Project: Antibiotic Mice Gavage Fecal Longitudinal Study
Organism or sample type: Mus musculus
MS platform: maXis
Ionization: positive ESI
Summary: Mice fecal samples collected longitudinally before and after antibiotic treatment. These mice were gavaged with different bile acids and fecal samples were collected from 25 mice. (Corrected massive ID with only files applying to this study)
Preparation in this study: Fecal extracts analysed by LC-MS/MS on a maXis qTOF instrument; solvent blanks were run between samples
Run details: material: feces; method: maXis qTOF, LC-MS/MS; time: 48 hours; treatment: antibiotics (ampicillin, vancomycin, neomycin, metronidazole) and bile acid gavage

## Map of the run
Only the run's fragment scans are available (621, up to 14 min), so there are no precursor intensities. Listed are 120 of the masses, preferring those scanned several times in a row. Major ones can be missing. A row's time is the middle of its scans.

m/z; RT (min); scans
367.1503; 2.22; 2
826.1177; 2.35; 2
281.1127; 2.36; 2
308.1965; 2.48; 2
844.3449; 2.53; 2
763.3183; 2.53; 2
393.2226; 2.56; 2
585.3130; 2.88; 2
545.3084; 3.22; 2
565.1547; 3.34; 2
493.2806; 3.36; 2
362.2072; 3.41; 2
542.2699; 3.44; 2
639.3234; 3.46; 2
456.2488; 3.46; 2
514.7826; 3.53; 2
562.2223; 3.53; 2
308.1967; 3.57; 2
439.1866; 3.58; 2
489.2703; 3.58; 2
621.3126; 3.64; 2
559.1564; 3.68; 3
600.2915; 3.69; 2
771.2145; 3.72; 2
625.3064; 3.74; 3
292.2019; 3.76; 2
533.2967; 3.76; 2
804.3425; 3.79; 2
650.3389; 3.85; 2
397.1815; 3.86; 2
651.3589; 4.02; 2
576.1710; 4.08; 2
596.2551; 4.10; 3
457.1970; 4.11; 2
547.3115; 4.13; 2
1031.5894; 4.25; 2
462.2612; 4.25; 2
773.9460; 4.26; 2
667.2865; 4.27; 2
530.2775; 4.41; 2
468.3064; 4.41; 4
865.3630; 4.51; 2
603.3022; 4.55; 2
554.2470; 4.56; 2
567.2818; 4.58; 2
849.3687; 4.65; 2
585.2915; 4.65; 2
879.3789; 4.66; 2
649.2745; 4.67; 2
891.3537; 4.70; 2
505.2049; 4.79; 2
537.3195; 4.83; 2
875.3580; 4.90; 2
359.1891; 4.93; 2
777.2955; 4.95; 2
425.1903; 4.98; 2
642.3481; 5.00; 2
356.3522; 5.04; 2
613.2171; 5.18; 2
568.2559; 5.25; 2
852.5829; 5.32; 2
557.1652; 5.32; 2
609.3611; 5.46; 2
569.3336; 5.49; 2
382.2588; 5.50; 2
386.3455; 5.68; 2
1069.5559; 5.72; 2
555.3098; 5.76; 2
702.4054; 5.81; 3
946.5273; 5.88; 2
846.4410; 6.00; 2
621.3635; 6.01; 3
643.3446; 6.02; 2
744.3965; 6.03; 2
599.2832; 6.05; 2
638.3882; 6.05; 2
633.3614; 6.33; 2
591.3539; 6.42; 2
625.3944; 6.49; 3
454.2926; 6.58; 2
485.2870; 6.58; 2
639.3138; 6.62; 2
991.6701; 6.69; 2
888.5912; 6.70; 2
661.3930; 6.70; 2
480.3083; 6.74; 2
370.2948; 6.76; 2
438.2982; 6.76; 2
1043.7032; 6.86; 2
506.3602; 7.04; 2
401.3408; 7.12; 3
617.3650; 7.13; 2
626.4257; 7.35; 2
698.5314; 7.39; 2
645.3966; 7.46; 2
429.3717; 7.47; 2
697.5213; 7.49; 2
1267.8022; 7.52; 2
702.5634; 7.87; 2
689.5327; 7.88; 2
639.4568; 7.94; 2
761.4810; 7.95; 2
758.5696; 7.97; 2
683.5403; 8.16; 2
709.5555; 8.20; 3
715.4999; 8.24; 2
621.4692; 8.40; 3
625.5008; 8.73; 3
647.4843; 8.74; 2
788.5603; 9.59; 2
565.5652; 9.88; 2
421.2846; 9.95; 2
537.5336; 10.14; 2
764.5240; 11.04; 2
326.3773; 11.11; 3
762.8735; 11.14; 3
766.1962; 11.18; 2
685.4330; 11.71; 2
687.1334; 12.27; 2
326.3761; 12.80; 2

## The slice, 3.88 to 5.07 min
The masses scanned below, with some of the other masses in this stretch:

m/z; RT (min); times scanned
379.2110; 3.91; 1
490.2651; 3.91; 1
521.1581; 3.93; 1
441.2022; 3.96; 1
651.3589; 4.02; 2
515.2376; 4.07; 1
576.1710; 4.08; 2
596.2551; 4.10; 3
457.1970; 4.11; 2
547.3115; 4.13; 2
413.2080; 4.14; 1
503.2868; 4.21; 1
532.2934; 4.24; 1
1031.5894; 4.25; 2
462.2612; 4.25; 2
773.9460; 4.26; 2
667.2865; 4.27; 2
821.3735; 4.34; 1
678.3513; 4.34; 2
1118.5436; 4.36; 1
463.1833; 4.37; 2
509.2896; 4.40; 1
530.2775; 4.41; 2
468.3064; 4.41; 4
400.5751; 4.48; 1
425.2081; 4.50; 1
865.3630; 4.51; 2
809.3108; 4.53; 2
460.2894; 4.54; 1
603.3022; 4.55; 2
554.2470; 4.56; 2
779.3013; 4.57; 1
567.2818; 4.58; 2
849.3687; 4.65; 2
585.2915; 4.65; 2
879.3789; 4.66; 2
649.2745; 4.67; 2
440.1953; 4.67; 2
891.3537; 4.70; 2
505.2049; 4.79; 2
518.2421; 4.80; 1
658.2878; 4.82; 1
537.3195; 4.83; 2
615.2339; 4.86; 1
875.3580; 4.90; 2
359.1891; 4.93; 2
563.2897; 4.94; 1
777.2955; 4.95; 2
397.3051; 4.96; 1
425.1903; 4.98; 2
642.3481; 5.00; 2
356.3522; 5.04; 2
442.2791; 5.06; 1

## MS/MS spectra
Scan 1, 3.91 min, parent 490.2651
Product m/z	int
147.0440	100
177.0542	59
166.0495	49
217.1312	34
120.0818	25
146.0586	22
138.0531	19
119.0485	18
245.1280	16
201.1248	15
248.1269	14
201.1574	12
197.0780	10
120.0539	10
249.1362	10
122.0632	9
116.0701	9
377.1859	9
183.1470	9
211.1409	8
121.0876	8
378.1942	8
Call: C24H36N5O6+; most likely C24H35N5O6 as [M+H]+. No structure assigned. Confidence 0.91.
Peak formulas, by exact mass:
- 116.0701 = C5H10NO2+
- 119.0485 = C8H7O+
- 120.0818 = C8H10N+
- 146.0586 = C7H6N4+•
- 147.0440 = C9H7O2+
- 166.0495 = C8H8NO3+
- 177.0542 = C10H9O3+
- 197.0780 = C5H13N2O6+
- 211.1409 = C6H19N4O4+
- 245.1280 = C14H17N2O2+
- 377.1859 = C23H25N2O3+

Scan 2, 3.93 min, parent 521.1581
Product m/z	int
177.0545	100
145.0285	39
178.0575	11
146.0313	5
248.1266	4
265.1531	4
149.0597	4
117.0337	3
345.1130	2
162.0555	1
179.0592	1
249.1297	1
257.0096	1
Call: Ion formula C24H29N2O9S+; adduct and structure open. Confidence 0.99.
Peak formulas, by exact mass:
- 145.0285 = C9H5O2+
- 177.0545 = C10H9O3+

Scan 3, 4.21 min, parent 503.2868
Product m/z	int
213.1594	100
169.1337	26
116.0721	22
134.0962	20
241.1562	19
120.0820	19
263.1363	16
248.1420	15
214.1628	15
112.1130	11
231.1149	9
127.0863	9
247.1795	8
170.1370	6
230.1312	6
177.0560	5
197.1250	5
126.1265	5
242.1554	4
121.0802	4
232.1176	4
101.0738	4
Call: Ion formula C26H39N4O6+; adduct and structure open. Confidence 0.96.
Peak formulas, by exact mass:
- 112.1130 = C7H14N+
- 127.0863 = C6H11N2O+
- 134.0962 = C9H12N+
- 169.1337 = C9H17N2O+
- 197.1250 = C5H17N4O4+
- 213.1594 = C11H21N2O2+
- 241.1562 = C12H21N2O3+
- 242.1554 = C16H20NO+
- 247.1795 = C15H23N2O+
- 248.1420 = C18H18N+

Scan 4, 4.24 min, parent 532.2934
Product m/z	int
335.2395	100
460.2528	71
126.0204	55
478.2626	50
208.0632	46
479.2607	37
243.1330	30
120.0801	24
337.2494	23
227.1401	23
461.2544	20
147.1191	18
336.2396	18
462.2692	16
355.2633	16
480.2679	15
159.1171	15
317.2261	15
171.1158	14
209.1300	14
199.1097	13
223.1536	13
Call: C26H46NO8S+; most likely C26H45NO8S as [M+H]+. No structure assigned. Confidence 0.91.
Candidates for C26H45NO8S [M+H]+, with the chance of each:
- 5% CC(CCC(=O)NCCS(=O)(=O)O)C1CCC2C3C(O)CC4C(O)C(O)CCC4(C)C3CC(O)C12C
- 4% CC(CCC(=O)NCCS(=O)(=O)O)C1CCC2C3C(O)C(O)C4CC(O)CCC4(C)C3CC(O)C12C (in silico)
- 4% CC(CCC(=O)NCCS(=O)(=O)O)C1CCC2(O)C3C(O)CC4CC(O)CC(O)C4(C)C3CCC12C
- 87% other
Peak formulas, by exact mass:
- 120.0801 = C8H10N+
- 159.1171 = C12H15+
- 208.0632 = C7H14NO4S+
- 223.1536 = C10H23O5+
- 317.2261 = C24H29+
- 335.2395 = C21H35OS+
- 336.2396 = C16H34NO6+
- 355.2633 = C24H35O2+
- 460.2528 = C26H38NO4S+
- 478.2626 = C26H40NO5S+

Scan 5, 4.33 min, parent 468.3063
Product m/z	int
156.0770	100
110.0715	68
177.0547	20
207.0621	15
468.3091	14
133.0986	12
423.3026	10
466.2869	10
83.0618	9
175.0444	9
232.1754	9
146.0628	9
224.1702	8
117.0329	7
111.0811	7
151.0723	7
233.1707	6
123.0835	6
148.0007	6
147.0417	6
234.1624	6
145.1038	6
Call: Tentative composition C24H42N3O6+. Confidence 0.80. Class: Carboxylic acids and derivatives.
Peak formulas, by exact mass:
- 110.0715 = C5H8N3+
- 111.0811 = C7H11O+
- 117.0329 = C8H5O+
- 151.0723 = C4H11N2O4+
- 156.0770 = C6H10N3O2+
- 177.0547 = C10H9O3+
- 207.0621 = C6H11N2O6+
- 468.3091 = precursor

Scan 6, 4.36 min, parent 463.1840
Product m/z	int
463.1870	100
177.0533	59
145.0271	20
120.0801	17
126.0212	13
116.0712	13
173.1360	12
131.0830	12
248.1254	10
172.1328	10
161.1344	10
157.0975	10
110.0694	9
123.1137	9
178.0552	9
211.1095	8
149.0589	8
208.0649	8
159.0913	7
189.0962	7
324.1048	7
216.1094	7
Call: Tentatively Diferuloyl putrescine, COc1cc(C=CC(=O)NCCCCNC(=O)C=Cc2ccc(O)c(OC)c2)ccc1O (C24H28N2O6, [M+Na]+). This ion alone may not settle the call. Confidence 0.53.
Peak formulas, by exact mass:
- 116.0712 = C5H10NO2+
- 120.0801 = C8H10N+
- 149.0589 = C9H9O2+
- 157.0975 = C7H13N2O2+
- 159.0913 = C10H11N2+
- 172.1328 = C9H18NO2+
- 177.0533 = C8H10NaO3+
- 211.1095 = C13H16NaO+
- 248.1254 = C12H19NNaO3+
- 463.1870 = precursor

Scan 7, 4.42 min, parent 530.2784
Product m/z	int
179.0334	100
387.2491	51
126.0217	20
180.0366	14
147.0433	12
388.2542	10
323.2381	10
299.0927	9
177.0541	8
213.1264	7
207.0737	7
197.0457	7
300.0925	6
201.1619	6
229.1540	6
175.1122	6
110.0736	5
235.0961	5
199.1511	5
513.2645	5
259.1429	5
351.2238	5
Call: Tentative composition C26H44NO8S+. A better scan would help confirm this. Confidence 0.70.
Peak formulas, by exact mass:
- 147.0433 = C9H7O2+
- 175.1122 = C12H15O+
- 177.0541 = C10H9O3+
- 179.0334 = C9H7O4+
- 199.1511 = C12H23S+
- 213.1264 = C15H17O+
- 235.0961 = C13H15O4+
- 323.2381 = C23H31O+

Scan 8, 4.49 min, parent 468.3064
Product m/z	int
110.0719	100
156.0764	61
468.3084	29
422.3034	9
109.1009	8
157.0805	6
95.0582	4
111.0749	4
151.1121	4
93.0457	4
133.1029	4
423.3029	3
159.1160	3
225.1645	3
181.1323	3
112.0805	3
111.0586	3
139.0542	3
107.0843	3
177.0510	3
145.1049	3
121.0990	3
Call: C24H42N3O6+; most likely C24H41N3O6 as [M+H]+. No structure assigned. Confidence 0.91. Class: Carboxylic acids and derivatives.
Peak formulas, by exact mass:
- 109.1009 = C8H13+
- 110.0719 = C5H8N3+
- 156.0764 = C6H10N3O2+
- 422.3034 = C23H40N3O4+
- 468.3084 = precursor

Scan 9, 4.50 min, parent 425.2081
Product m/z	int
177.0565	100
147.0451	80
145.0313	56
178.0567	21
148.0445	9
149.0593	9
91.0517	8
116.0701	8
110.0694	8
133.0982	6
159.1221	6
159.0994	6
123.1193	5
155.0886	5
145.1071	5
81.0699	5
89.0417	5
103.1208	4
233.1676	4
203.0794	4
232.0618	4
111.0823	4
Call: C24H29N2O5+; most likely C24H28N2O5 as [M+H]+. No structure assigned. Confidence 0.90.
Peak formulas, by exact mass:
- 81.0699 = C6H9+
- 116.0701 = C5H10NO2+
- 133.0982 = C5H13N2O2+
- 147.0451 = C9H7O2+
- 149.0593 = C9H9O2+
- 177.0565 = C13H7N+•
- 232.0618 = C12H10NO4+

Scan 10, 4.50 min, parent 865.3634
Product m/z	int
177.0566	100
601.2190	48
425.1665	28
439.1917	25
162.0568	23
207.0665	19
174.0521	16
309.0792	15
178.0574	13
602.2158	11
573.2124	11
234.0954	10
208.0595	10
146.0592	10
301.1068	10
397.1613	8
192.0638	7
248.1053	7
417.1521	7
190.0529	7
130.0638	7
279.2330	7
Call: C47H53N4O12+; most likely C47H52N4O12 as [M+H]+. No structure assigned. A better scan would help confirm this. Confidence 0.86.
Peak formulas, by exact mass:
- 146.0592 = C9H8NO+
- 177.0566 = C13H7N+•
- 279.2330 = C18H31O2+
- 309.0792 = C6H17N2O12+
- 397.1613 = C18H25N2O8+

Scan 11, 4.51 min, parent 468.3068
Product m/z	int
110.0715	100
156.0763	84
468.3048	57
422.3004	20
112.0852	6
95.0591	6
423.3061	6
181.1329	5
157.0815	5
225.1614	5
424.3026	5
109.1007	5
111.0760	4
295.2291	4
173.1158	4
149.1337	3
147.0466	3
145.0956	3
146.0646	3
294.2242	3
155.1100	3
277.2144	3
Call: C24H42N3O6+; most likely C24H41N3O6 as [M+H]+. No structure assigned. Confidence 0.91. Class: Carboxylic acids and derivatives.
Peak formulas, by exact mass:
- 109.1007 = C8H13+
- 110.0715 = C5H8N3+
- 156.0763 = C6H10N3O2+
- 181.1329 = C10H17N2O+
- 422.3004 = C23H40N3O4+
- 468.3048 = precursor

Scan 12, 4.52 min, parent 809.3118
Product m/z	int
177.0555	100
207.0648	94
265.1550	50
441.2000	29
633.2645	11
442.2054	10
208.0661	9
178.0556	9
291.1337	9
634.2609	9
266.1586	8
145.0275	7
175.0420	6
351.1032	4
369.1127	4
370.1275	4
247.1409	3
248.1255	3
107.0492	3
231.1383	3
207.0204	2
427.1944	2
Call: Tentative composition C41H49N2O15+. Confidence 0.85.
Peak formulas, by exact mass:
- 177.0555 = C10H9O3+
- 207.0648 = C11H11O4+
- 265.1550 = C14H21N2O3+
- 291.1337 = C15H19N2O4+
- 633.2645 = C31H41N2O12+

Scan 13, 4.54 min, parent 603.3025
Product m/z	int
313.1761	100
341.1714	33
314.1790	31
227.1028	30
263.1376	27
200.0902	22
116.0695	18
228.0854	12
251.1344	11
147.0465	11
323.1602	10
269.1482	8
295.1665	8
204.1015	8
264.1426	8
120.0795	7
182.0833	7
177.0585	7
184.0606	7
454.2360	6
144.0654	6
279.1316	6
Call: C30H43N4O9+; most likely C30H42N4O9 as [M+H]+. No structure assigned. A better scan would help confirm this. Confidence 0.88.
Peak formulas, by exact mass:
- 144.0654 = C6H10NO3+
- 184.0606 = C8H10NO4+
- 200.0902 = C7H12N4O3+•
- 204.1015 = C12H14NO2+
- 227.1028 = C10H15N2O4+
- 251.1344 = C8H19N4O5+
- 263.1376 = C14H19N2O3+
- 269.1482 = C13H21N2O4+
- 295.1665 = C15H23N2O4+
- 313.1761 = C15H25N2O5+
- 323.1602 = C16H23N2O5+
- 341.1714 = C16H25N2O6+

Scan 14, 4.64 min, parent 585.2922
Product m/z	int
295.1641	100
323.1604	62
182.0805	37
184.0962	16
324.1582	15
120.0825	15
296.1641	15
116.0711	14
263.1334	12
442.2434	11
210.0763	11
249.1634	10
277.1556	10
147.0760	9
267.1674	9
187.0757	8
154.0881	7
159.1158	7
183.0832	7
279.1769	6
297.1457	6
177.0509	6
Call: C30H41N4O8+; most likely C30H40N4O8 as [M+H]+. No structure assigned. A better scan would help confirm this. Confidence 0.71.
Peak formulas, by exact mass:
- 116.0711 = C5H10NO2+
- 147.0760 = C5H11N2O3+
- 177.0509 = C5H9N2O5+
- 182.0805 = C9H12NO3+
- 184.0962 = C9H14NO3+
- 187.0757 = C12H11O2+
- 210.0763 = C10H12NO4+
- 249.1634 = C19H21+
- 267.1674 = C9H23N4O5+
- 277.1556 = C15H21N2O3+
- 295.1641 = C15H23N2O4+
- 296.1641 = C19H22NO2+
- 297.1457 = C14H21N2O5+
- 323.1604 = C16H23N2O5+
- 442.2434 = C22H36NO8+

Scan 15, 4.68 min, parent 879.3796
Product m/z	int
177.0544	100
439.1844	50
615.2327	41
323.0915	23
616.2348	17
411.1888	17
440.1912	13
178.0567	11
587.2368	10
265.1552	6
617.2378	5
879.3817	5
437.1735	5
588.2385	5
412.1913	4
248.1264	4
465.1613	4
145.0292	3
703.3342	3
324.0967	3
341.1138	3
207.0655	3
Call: C48H55N4O12+; most likely C48H54N4O12 as [M+H]+. No structure assigned. Confidence 0.74.
Peak formulas, by exact mass:
- 177.0544 = C10H9O3+
- 265.1552 = C14H21N2O3+
- 411.1888 = C18H27N4O7+
- 440.1912 = C21H30NO9+
- 879.3817 = precursor

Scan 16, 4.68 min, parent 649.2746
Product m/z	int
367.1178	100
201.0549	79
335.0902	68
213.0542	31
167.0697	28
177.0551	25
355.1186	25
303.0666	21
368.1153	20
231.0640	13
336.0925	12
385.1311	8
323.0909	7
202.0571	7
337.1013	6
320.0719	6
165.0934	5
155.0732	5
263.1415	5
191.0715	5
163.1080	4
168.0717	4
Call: C35H41N2O10+; most likely C35H40N2O10 as [M+H]+. No structure assigned. Confidence 0.84.
Candidates for C35H40N2O10 [M+H]+, with the chance of each:
- 10% COc1cc(C=CC(=O)NCCCCNC(=O)C=Cc2cc(OC)c3c(c2)C(CO)C(c2cc(OC)c(O)c(OC)c2)O3)ccc1O (in silico)
- 90% other
Peak formulas, by exact mass:
- 163.1080 = C6H15N2O3+
- 167.0697 = C9H11O3+
- 177.0551 = C10H9O3+
- 201.0549 = C12H9O3+
- 213.0542 = C13H9O3+
- 231.0640 = C13H11O4+
- 303.0666 = C19H11O4+
- 323.0909 = C19H15O5+
- 335.0902 = C20H15O5+
- 355.1186 = C20H19O6+
- 367.1178 = C21H19O6+
- 368.1153 = C23H16N2O3+•

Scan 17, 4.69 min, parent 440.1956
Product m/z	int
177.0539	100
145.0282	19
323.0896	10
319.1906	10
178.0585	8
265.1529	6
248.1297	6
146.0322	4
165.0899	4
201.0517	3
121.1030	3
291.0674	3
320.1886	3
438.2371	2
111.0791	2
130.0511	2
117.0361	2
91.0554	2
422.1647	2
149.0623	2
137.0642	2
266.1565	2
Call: Likely metal adduct ion. Confidence 0.59.

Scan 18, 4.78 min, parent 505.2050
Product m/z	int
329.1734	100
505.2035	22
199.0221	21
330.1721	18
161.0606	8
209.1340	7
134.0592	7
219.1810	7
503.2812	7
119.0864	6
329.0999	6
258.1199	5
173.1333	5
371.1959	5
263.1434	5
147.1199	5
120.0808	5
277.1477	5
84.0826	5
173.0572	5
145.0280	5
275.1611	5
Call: Tentative composition C24H34NaO10+. Confidence 0.53.
Peak formulas, by exact mass:
- 119.0864 = C9H11+
- 145.0280 = C9H5O2+
- 161.0606 = C10H9O2+
- 173.0572 = C9H10NaO2+
- 173.1333 = C13H17+
- 199.0221 = C6H8NaO6+
- 263.1434 = C19H19O+
- 275.1611 = C15H24NaO3+
- 329.0999 = C16H18NaO6+
- 329.1734 = C18H26NaO4+
- 505.2035 = precursor

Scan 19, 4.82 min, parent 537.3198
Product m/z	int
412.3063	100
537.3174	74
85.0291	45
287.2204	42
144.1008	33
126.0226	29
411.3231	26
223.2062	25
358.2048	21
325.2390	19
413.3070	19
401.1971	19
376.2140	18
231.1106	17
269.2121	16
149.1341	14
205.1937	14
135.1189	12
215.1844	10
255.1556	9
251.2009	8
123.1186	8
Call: C25H49N2O8S+; most likely C25H48N2O8S as [M+H]+. No structure assigned. Confidence 0.91.
Candidates for C25H48N2O8S [M+H]+, with the chance of each:
- 22% C[N+](C)(C)CC(CC(=O)[O-])OC(=O)CCCCCCCCCCCCCCC(=O)NCCS(=O)(=O)O (in silico)
- 78% other
Peak formulas, by exact mass:
- 85.0291 = C4H5O2+
- 126.0226 = C2H8NO3S+
- 223.2062 = C15H27O+
- 251.2009 = C16H27O2+
- 255.1556 = C9H23N2O6+
- 269.2121 = C16H29O3+
- 287.2204 = C16H31O4+
- 325.2390 = C19H33O4+
- 358.2048 = C18H32NO4S+
- 376.2140 = C18H34NO5S+
- 401.1971 = C15H33N2O8S+
- 411.3231 = C23H43N2O4+
- 412.3063 = C23H42NO5+
- 537.3174 = precursor

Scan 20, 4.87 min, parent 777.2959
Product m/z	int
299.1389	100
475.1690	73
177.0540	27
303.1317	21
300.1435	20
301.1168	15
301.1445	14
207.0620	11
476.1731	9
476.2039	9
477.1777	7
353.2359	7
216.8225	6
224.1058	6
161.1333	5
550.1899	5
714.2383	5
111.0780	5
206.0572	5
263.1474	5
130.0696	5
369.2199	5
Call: Tentative composition C39H45N4O13+. A better scan would help confirm this. Confidence 0.72.
Peak formulas, by exact mass:
- 161.1333 = C12H17+
- 177.0540 = C10H9O3+
- 207.0620 = C6H11N2O6+
- 299.1389 = C17H19N2O3+
- 301.1168 = C16H17N2O4+
- 476.2039 = C23H30N3O8+
- 550.1899 = C26H32NO12+

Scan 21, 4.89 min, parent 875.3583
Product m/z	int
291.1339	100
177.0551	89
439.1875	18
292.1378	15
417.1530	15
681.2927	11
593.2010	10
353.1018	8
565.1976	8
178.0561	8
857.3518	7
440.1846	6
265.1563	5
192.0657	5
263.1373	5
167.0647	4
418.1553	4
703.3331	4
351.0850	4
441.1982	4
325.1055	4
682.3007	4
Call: Tentative composition C46H55N2O15+. Confidence 0.53.
Peak formulas, by exact mass:
- 177.0551 = C10H9O3+
- 192.0657 = C10H10NO3+
- 291.1339 = C15H19N2O4+
- 439.1875 = C24H27N2O6+
- 440.1846 = C28H26NO4+
- 565.1976 = C33H29N2O7+
- 857.3518 = C46H53N2O14+

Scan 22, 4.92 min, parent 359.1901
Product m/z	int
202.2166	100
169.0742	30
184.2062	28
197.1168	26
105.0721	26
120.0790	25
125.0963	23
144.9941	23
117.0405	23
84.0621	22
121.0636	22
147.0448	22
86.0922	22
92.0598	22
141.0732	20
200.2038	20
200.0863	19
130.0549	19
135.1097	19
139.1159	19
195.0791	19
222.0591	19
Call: Small ions: 125.0963 C8H13O+.

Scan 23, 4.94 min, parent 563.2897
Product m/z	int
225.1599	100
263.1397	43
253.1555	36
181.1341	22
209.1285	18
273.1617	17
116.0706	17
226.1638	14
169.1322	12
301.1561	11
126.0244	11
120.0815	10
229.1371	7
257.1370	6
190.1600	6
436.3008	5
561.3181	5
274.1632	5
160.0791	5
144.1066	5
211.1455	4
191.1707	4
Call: Tentative composition C28H43N4O6S+. Confidence 0.53.
Peak formulas, by exact mass:
- 116.0706 = C5H10NO2+
- 120.0815 = C8H10N+
- 126.0244 = C5H6N2S+•
- 160.0791 = C7H14NOS+
- 181.1341 = C10H17N2O+
- 190.1600 = C13H20N+
- 209.1285 = C11H17N2O2+
- 225.1599 = C12H21N2O2+
- 229.1371 = C11H21N2OS+
- 253.1555 = C13H21N2O3+
- 263.1397 = C14H19N2O3+
- 273.1617 = C13H25N2O2S+
- 301.1561 = C17H21N2O3+

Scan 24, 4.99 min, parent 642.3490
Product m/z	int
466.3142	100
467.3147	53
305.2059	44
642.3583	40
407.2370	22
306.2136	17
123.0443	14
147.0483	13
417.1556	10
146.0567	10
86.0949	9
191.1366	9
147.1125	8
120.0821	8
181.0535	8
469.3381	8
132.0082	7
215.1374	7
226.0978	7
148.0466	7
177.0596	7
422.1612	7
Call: Tentative composition C32H52NO12+. A better scan would help confirm this. Confidence 0.79.
Peak formulas, by exact mass:
- 123.0443 = C7H7O2+
- 467.3147 = C30H43O4+

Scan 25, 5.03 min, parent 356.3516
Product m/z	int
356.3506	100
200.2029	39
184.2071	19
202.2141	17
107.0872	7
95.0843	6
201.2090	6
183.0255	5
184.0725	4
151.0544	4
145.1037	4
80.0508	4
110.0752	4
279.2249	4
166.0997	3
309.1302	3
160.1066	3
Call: Tentative composition C22H46NO2+. A better scan would help confirm this.

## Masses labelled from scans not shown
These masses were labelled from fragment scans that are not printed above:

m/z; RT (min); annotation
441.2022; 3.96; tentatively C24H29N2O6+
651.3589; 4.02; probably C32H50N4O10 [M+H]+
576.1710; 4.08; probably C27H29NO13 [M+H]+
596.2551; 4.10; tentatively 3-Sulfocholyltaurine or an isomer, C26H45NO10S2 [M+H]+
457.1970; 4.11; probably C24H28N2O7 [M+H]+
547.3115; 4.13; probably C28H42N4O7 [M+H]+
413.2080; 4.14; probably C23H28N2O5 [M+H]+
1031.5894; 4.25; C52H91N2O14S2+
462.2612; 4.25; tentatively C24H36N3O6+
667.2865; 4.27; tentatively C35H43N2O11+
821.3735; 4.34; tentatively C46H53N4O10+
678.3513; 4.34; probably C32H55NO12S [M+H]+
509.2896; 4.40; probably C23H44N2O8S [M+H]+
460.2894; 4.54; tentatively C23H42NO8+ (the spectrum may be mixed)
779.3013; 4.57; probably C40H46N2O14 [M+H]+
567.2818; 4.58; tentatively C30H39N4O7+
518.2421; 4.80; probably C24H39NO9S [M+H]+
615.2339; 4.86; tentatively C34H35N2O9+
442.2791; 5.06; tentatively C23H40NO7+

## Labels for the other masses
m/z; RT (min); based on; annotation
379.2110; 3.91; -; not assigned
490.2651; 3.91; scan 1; probably C24H35N5O6 [M+H]+
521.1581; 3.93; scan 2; C24H29N2O9S+
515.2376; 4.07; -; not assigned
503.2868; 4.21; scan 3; C26H39N4O6+
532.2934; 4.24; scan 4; probably C26H45NO8S [M+H]+
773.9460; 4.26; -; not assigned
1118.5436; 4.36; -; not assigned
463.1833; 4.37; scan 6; tentatively Diferuloyl putrescine, C24H28N2O6 [M+Na]+
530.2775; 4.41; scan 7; tentatively C26H44NO8S+
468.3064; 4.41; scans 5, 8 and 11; probably C24H41N3O6 [M+H]+
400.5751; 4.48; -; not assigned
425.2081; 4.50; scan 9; probably C24H28N2O5 [M+H]+
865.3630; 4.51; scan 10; probably C47H52N4O12 [M+H]+
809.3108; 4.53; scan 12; tentatively C41H49N2O15+
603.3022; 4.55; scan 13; probably C30H42N4O9 [M+H]+
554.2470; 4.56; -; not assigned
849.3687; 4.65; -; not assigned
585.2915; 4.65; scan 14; probably C30H40N4O8 [M+H]+
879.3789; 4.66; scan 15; probably C48H54N4O12 [M+H]+
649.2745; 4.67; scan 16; probably C35H40N2O10 [M+H]+
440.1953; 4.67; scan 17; probably a metal adduct ion
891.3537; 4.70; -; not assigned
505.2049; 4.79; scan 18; tentatively C24H34NaO10+
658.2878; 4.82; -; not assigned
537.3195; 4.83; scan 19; probably C25H48N2O8S [M+H]+
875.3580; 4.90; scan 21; tentatively C46H55N2O15+
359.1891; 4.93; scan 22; not assigned
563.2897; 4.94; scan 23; tentatively C28H43N4O6S+
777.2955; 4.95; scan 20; tentatively C39H45N4O13+
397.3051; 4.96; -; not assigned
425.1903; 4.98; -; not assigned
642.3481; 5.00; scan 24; tentatively C32H52NO12+
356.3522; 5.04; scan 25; tentatively C22H46NO2+